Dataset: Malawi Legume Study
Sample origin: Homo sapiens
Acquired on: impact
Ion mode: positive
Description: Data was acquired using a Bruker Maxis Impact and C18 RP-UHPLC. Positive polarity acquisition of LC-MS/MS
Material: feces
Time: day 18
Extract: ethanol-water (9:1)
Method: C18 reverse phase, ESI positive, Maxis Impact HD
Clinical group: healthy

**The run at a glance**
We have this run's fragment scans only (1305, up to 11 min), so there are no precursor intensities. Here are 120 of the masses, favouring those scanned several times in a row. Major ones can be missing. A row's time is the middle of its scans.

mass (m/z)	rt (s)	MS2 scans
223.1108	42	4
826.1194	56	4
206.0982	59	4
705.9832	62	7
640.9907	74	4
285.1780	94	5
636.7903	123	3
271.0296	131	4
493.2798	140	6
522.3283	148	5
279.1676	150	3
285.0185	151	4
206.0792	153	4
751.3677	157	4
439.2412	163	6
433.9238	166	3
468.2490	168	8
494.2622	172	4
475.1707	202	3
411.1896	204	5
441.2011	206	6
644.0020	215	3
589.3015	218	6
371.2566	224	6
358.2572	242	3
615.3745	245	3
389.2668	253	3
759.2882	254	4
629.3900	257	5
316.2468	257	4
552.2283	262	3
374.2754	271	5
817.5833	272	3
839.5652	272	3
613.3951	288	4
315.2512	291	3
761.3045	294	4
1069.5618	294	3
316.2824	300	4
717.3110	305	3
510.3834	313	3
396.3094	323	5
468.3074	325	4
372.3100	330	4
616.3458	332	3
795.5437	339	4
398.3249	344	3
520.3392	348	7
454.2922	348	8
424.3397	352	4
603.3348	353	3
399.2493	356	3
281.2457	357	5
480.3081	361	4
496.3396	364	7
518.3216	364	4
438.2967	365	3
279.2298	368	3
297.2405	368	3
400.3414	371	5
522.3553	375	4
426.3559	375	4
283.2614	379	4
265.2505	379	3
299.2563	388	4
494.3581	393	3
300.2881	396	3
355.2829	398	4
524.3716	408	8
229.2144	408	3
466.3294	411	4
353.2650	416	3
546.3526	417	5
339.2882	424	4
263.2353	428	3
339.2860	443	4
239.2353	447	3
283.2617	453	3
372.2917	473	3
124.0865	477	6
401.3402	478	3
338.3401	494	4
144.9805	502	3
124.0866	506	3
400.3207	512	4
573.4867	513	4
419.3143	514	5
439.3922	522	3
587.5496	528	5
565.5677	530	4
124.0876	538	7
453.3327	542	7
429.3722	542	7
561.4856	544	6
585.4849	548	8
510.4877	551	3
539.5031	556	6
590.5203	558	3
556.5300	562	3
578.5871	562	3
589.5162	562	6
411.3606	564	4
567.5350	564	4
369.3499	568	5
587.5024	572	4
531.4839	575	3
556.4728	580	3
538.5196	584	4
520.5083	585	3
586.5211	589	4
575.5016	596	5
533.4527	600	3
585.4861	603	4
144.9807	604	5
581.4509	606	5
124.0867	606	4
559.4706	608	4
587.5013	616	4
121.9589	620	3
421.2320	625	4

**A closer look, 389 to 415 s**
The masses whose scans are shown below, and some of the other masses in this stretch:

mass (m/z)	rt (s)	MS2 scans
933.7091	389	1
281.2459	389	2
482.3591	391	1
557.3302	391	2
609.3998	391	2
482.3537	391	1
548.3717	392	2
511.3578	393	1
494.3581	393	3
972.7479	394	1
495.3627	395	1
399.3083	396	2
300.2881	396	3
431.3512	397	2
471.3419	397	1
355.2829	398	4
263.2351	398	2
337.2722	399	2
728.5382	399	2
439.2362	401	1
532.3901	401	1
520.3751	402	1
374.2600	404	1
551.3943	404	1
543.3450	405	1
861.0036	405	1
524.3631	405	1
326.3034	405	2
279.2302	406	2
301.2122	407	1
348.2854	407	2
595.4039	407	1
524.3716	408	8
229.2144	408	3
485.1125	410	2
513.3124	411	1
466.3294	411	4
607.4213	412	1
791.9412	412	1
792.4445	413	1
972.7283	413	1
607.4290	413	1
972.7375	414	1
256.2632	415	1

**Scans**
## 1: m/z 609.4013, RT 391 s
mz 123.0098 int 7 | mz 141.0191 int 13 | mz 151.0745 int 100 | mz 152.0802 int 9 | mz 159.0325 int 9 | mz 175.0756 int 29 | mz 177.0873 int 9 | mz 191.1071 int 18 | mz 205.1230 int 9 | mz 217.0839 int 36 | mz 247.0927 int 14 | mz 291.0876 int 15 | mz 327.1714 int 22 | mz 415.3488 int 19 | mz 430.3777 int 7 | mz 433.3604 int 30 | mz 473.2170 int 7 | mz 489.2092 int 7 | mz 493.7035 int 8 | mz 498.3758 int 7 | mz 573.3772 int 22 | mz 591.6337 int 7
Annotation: Ion formula probably C34H57O9+.
Peak formulas, by exact mass: 141.0191 = C6H5O4+; 151.0745 = C9H11O2+; 175.0756 = C11H11O2+; 191.1071 = C12H15O2+; 205.1230 = C13H17O2+; 217.0839 = C13H13O3+; 291.0876 = C15H15O6+; 327.1714 = C24H23O+; 573.3772 = C34H53O7+ (2 H2O lost)

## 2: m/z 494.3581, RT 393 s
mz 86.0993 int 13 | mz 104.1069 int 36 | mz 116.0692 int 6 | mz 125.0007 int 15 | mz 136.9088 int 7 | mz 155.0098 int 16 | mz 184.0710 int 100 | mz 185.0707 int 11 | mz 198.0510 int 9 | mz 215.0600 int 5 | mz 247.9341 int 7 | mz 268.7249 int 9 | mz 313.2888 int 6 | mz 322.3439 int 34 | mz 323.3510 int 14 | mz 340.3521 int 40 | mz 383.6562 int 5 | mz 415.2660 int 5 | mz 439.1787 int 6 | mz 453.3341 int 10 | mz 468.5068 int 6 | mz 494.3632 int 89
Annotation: Ion formula probably C25H53NO6P+. This scan alone may not settle the call.

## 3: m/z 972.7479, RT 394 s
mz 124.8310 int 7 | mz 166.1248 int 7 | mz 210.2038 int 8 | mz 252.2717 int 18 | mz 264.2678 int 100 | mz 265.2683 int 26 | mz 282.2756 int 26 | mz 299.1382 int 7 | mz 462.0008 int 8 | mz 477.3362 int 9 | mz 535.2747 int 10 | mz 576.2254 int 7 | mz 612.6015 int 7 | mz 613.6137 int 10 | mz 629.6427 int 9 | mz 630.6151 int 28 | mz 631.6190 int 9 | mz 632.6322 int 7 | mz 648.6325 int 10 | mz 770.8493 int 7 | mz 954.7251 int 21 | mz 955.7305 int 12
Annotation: Likely formula C58H101NO10 ([M+H]+, ion C58H102NO10+).
Peak formulas, by exact mass: 264.2678 = C18H34N+; 477.3362 = C32H45O3+; 613.6137 = C39H81O4+; 630.6151 = C42H80NO2+; 632.6322 = C42H82NO2+; 648.6325 = C42H82NO3+

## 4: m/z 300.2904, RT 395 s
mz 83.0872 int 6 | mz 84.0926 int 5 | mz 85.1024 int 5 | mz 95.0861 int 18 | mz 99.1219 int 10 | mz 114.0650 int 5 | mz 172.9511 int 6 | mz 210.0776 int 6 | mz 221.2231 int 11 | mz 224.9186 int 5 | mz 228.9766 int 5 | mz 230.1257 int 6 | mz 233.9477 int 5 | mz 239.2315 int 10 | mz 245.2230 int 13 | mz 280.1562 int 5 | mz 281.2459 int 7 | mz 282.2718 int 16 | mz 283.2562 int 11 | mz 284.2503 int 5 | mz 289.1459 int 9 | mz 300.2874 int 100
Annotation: Ion formula probably C18H38NO2+.

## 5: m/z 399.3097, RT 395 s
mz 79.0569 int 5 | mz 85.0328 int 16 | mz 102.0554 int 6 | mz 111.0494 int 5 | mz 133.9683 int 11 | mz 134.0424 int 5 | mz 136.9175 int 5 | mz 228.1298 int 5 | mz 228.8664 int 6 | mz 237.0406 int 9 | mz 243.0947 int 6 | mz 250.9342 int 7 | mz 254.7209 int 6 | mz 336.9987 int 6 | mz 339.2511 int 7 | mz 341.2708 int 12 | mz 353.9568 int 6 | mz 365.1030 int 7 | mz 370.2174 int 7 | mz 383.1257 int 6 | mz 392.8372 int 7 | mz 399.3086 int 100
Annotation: Ion formula probably C21H44NaO5+. Another ion of the same compound would help confirm this.

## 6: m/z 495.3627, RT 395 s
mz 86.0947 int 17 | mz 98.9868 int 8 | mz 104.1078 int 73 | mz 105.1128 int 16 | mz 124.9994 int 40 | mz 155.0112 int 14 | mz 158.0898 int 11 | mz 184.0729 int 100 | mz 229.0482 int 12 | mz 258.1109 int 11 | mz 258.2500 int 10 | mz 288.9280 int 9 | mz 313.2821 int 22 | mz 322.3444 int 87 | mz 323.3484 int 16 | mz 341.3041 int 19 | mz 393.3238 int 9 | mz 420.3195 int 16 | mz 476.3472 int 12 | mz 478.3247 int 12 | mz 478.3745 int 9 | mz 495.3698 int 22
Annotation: By mass alone: 104.1078 C5H14NO+. Commonly read as 104.1078 (choline), though other structures fit.

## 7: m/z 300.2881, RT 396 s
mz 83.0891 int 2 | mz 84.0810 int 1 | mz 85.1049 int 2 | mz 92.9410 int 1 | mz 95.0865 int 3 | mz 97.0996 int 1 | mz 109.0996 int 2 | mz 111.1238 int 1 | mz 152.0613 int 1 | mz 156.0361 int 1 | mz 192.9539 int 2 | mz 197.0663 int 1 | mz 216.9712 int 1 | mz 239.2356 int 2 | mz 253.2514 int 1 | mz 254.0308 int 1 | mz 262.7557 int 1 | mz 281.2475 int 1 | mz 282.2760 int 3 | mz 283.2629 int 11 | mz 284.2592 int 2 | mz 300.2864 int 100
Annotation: [M+H]+ of C18H37NO2; probably Palmitoylethanolamide, CCCCCCCCCCCCCCCC(=O)NCCO or a near isomer.
Possible structures for C18H37NO2 [M+H]+ (probability): Palmitoylethanolamide, CCCCCCCCCCCCCCCC(=O)NCCO, p=0.26; something else, p=0.74
Peak formulas, by exact mass: 84.0810 = C5H10N+; 95.0865 = C7H11+; 239.2356 = C16H31O+ (C2H7NO lost); 253.2514 = C17H33O+ (CH5NO lost); 283.2629 = C18H35O2+ (NH3 lost); 284.2592 = C17H34NO2+ (CH4 lost); 300.2864 = C18H38NO2+ precursor

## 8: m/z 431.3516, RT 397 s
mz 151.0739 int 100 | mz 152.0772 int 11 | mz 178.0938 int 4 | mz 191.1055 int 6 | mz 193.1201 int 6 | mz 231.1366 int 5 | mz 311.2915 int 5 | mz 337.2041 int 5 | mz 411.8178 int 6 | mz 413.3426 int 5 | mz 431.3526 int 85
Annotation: Ion formula probably C28H47O3+.
Peak formulas, by exact mass: 151.0739 = C9H11O2+; 191.1055 = C12H15O2+; 231.1366 = C15H19O2+; 311.2915 = C20H39O2+; 413.3426 = C28H45O2+ (H2O lost); 431.3526 = C28H47O3+ precursor

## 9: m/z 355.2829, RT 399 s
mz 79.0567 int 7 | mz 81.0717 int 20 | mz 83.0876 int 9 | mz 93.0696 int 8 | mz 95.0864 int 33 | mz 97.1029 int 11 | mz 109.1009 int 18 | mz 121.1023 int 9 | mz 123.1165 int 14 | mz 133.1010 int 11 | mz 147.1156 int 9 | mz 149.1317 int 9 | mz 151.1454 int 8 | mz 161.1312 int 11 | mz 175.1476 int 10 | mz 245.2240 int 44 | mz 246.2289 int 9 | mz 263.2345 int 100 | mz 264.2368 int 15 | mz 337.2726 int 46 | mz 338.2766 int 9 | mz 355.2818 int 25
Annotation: MG 18:2, C21H38O4, [M+H]+ (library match). Compound class: monoacylglycerol.
Peak formulas, by exact mass: 93.0696 = C7H9+; 95.0864 = C7H11+; 109.1009 = C8H13+; 123.1165 = C9H15+; 133.1010 = C10H13+; 147.1156 = C11H15+; 149.1317 = C11H17+; 161.1312 = C12H17+; 175.1476 = C13H19+; 245.2240 = C18H29+; 263.2345 = C18H31O+ (C3H8O3 lost); 337.2726 = C21H37O3+ (H2O lost); 355.2818 = C21H39O4+ precursor

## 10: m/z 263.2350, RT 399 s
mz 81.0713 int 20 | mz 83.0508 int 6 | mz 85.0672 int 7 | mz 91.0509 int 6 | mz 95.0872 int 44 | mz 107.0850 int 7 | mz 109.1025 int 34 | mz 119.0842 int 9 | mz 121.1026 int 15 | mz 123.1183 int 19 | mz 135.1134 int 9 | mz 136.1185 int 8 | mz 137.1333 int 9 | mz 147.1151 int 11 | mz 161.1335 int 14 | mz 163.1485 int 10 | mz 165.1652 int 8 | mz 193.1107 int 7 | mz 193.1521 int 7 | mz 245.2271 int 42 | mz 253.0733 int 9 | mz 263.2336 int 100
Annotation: By mass alone: 107.0850 C8H11+.

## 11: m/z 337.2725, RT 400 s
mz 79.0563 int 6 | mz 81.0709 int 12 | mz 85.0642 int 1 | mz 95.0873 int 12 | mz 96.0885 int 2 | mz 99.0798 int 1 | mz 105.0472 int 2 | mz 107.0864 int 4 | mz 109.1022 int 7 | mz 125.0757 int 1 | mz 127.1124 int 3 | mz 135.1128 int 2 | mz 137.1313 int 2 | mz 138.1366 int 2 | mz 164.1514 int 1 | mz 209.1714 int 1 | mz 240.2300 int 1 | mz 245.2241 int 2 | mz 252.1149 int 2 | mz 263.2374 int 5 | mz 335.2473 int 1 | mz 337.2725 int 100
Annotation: Appears at about the same time as scan 9, and the two masses fit one molecule, C21H38O4, as [M+H]+ there and [M+H-H2O]+ here. The ion is then C21H37O3+.
Peak formulas, by exact mass: 81.0709 = C6H9+; 85.0642 = C5H9O+; 99.0798 = C6H11O+; 107.0864 = C8H11+; 109.1022 = C8H13+; 127.1124 = C8H15O+; 137.1313 = C10H17+; 245.2241 = C18H29+ (C3H8O3 lost); 263.2374 = C18H31O+ (C3H6O2 lost); 337.2725 = C21H37O3+ precursor

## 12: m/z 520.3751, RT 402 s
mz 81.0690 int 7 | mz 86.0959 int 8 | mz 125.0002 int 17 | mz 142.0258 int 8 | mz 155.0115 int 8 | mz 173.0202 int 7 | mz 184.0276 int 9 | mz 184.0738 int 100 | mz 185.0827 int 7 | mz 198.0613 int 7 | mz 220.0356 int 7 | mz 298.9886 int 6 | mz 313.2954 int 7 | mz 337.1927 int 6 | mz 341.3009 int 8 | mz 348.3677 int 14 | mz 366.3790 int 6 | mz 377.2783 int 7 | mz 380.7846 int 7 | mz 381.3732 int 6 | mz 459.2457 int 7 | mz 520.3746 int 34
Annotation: Ion formula probably C27H55NO6P+.
Peak formulas, by exact mass: 81.0690 = C6H9+; 86.0959 = C5H12N+; 125.0002 = C2H6O4P+; 142.0258 = C2H9NO4P+; 173.0202 = C3H10O6P+; 220.0356 = C7H11NO5P+; 377.2783 = C20H42O4P+; 381.3732 = C25H49O2+; 520.3746 = C27H55NO6P+ precursor

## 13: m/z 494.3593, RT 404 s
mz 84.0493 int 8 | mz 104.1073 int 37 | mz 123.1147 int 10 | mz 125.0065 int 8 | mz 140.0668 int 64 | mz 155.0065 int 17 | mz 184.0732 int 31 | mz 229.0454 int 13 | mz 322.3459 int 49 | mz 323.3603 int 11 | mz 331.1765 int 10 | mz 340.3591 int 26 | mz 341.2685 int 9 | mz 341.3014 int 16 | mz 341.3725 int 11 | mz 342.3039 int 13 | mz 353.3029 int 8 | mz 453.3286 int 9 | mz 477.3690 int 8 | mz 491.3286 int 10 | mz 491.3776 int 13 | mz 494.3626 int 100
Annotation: Ion formula probably C25H53NO6P+. This scan alone may not settle the call.

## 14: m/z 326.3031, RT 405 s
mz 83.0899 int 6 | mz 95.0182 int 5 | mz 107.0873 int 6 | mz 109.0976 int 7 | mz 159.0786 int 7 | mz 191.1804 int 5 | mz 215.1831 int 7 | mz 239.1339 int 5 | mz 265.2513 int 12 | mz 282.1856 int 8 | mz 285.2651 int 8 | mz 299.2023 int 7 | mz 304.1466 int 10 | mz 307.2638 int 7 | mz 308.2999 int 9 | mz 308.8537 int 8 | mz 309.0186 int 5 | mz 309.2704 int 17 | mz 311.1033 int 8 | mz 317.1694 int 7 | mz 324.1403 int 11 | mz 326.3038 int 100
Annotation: Ion formula probably C20H40NO2+. This scan alone may not settle the call.

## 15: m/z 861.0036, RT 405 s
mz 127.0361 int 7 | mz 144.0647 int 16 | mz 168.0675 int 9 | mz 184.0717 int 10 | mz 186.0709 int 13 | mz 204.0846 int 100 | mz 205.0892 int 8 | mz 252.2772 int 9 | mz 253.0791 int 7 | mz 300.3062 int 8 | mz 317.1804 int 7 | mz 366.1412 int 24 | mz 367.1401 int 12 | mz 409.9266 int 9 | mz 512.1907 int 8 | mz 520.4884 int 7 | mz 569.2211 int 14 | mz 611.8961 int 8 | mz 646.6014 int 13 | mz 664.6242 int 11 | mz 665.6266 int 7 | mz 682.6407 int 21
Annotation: By mass alone: 144.0647 C6H10NO3+.

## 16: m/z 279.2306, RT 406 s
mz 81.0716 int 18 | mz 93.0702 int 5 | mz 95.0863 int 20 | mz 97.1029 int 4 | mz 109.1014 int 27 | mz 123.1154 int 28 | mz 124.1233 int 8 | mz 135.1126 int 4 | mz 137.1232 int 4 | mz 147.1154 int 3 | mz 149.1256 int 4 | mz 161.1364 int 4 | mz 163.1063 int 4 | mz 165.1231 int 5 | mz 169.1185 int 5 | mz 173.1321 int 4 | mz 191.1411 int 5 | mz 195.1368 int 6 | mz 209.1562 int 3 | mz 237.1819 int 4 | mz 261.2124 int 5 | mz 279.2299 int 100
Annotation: Ion formula probably C18H31O2+.
Peak formulas, by exact mass: 93.0702 = C7H9+; 95.0863 = C7H11+; 109.1014 = C8H13+; 123.1154 = C9H15+; 147.1154 = C11H15+; 191.1411 = C13H19O+ (C5H12O lost); 195.1368 = C12H19O2+ (C6H12 lost); 279.2299 = C18H31O2+ precursor

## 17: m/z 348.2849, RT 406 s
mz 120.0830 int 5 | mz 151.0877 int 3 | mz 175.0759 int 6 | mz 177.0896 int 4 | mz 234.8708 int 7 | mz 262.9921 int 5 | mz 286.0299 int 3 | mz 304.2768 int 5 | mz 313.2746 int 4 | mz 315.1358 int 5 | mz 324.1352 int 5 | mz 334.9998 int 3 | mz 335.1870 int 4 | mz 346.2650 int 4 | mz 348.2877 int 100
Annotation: Ion formula probably C20H39NNaO2+. Another ion of the same compound would help confirm this.

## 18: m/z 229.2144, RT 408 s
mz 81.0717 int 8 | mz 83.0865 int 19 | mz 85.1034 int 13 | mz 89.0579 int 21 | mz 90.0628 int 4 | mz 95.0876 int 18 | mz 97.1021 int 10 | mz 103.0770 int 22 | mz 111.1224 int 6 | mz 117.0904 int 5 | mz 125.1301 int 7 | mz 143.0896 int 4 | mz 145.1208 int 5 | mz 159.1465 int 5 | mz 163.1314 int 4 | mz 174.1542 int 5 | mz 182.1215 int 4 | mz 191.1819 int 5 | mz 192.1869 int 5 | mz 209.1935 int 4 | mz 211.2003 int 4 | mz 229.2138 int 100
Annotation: The ion is C14H29O2+. This scan alone may not settle the call.

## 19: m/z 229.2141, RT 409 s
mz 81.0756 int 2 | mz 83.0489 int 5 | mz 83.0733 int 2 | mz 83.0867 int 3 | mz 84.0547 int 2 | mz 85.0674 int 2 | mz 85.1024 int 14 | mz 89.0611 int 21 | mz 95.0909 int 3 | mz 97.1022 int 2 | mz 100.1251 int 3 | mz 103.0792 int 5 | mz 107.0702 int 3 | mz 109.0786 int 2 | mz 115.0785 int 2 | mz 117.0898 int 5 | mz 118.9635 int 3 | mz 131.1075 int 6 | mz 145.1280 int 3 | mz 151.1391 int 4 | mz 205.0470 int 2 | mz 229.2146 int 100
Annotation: Not annotated.

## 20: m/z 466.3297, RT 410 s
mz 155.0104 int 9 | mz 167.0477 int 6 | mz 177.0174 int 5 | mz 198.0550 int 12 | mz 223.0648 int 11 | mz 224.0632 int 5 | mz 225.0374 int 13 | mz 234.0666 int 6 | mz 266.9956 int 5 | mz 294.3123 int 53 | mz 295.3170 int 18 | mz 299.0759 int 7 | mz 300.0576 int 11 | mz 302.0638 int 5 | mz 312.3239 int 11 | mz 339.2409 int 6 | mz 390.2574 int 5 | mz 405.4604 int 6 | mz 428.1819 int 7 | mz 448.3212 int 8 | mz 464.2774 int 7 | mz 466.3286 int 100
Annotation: Ion formula probably C23H49NO6P+.

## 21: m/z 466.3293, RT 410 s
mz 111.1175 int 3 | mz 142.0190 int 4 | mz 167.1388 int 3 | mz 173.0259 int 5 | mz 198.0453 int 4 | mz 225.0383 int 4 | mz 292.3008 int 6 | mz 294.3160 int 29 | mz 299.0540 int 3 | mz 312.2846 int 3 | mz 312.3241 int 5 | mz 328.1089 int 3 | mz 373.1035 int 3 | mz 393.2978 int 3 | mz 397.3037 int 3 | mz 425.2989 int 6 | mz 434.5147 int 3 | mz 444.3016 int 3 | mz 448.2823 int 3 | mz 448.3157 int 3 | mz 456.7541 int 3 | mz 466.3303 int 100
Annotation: Ion formula probably C23H49NO6P+. Class: Glycerophospholipids.
Peak formulas, by exact mass: 111.1175 = C8H15+; 292.3008 = C20H38N+; 294.3160 = C20H40N+; 312.3241 = C20H42NO+; 397.3037 = C20H46O5P+ (C3H3NO lost); 425.2989 = C21H46O6P+ (C2H3N lost); 448.3157 = C23H47NO5P+ (H2O lost); 466.3303 = C23H49NO6P+ precursor

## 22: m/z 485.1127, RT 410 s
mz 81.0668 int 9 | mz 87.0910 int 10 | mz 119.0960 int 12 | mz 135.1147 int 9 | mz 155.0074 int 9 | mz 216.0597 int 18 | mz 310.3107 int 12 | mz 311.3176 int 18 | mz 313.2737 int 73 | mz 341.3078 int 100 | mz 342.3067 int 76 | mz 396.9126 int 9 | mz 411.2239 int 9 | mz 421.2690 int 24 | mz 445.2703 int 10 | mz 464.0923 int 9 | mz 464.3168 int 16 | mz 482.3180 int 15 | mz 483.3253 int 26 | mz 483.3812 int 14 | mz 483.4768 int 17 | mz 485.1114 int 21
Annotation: Ion formula probably C23H21F3N2NaO3S+. Another ion of the same compound would help confirm this. Much of the strong signal is not assigned to this ion.

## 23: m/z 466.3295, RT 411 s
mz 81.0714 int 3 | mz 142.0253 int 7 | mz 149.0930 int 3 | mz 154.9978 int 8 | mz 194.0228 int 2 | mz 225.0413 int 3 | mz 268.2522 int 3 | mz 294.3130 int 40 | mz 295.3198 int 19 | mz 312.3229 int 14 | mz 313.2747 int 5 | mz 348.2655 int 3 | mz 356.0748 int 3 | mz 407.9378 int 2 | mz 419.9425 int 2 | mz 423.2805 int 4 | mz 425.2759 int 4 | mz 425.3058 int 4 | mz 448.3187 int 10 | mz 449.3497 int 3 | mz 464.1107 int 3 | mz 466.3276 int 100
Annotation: Likely formula C23H48NO6P ([M+H]+, ion C23H49NO6P+).
Peak formulas, by exact mass: 142.0253 = C2H9NO4P+; 294.3130 = C20H40N+; 312.3229 = C20H42NO+; 313.2747 = C19H37O3+; 348.2655 = C18H39NO3P+; 448.3187 = C23H47NO5P+ (H2O lost); 466.3276 = C23H49NO6P+ precursor

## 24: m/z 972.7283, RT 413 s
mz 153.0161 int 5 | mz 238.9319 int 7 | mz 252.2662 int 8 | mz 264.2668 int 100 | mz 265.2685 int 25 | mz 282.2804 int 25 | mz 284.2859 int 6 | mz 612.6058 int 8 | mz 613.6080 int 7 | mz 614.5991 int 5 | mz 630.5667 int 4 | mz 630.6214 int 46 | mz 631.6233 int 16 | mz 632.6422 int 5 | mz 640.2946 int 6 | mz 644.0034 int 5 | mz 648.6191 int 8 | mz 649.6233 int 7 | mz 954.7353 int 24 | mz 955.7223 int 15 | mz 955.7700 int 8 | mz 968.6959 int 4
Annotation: Likely formula C54H101NO13 ([M+H]+, ion C54H102NO13+). Class: Sphingolipids.
Peak formulas, by exact mass: 252.2662 = C17H34N+; 264.2668 = C18H34N+; 282.2804 = C18H36NO+; 612.6058 = C42H78NO+; 613.6080 = C39H81O4+; 630.5667 = C37H76NO6+; 630.6214 = C42H80NO2+

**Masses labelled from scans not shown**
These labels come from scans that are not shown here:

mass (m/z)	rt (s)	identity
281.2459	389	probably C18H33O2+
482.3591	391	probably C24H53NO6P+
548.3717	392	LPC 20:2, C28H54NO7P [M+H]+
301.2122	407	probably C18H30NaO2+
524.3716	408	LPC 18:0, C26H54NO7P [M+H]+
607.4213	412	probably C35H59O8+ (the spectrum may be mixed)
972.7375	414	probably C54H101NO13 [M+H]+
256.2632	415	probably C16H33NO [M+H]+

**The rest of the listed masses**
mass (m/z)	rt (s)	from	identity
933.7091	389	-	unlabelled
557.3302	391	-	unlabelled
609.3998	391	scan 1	tentatively C34H57O9+
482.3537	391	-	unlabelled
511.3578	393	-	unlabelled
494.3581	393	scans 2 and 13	tentatively C25H53NO6P+
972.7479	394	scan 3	probably C58H101NO10 [M+H]+
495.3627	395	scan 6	unlabelled
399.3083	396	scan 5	tentatively C21H44NaO5+
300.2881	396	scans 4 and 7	likely Palmitoylethanolamide or an isomer, C18H37NO2 [M+H]+
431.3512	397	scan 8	tentatively C28H47O3+
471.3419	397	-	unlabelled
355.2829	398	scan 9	putatively MG 18:2, C21H38O4 [M+H]+
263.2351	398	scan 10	unlabelled
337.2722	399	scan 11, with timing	probably [M+H-H2O]+ of the molecule that gives 355.2829 (putatively MG 18:2)
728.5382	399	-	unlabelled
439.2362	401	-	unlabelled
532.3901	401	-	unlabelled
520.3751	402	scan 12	tentatively C27H55NO6P+
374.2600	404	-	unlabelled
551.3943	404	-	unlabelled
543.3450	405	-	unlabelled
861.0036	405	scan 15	unlabelled
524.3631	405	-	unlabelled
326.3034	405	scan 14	tentatively C20H40NO2+
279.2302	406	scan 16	tentatively C18H31O2+
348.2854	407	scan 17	tentatively C20H39NNaO2+
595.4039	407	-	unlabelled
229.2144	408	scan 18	probably C14H29O2+
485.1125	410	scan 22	tentatively C23H21F3N2NaO3S+ (the spectrum may be mixed)
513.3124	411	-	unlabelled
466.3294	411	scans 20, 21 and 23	probably C23H48NO6P [M+H]+
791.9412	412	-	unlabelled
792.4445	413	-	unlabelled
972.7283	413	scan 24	probably C54H101NO13 [M+H]+
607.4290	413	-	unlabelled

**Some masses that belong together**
- At 398 s, 2 masses probably come from one molecule, putatively MG 18:2 (C21H38O4): 355.2829 [M+H]+ and 337.2722 [M+H-H2O]+.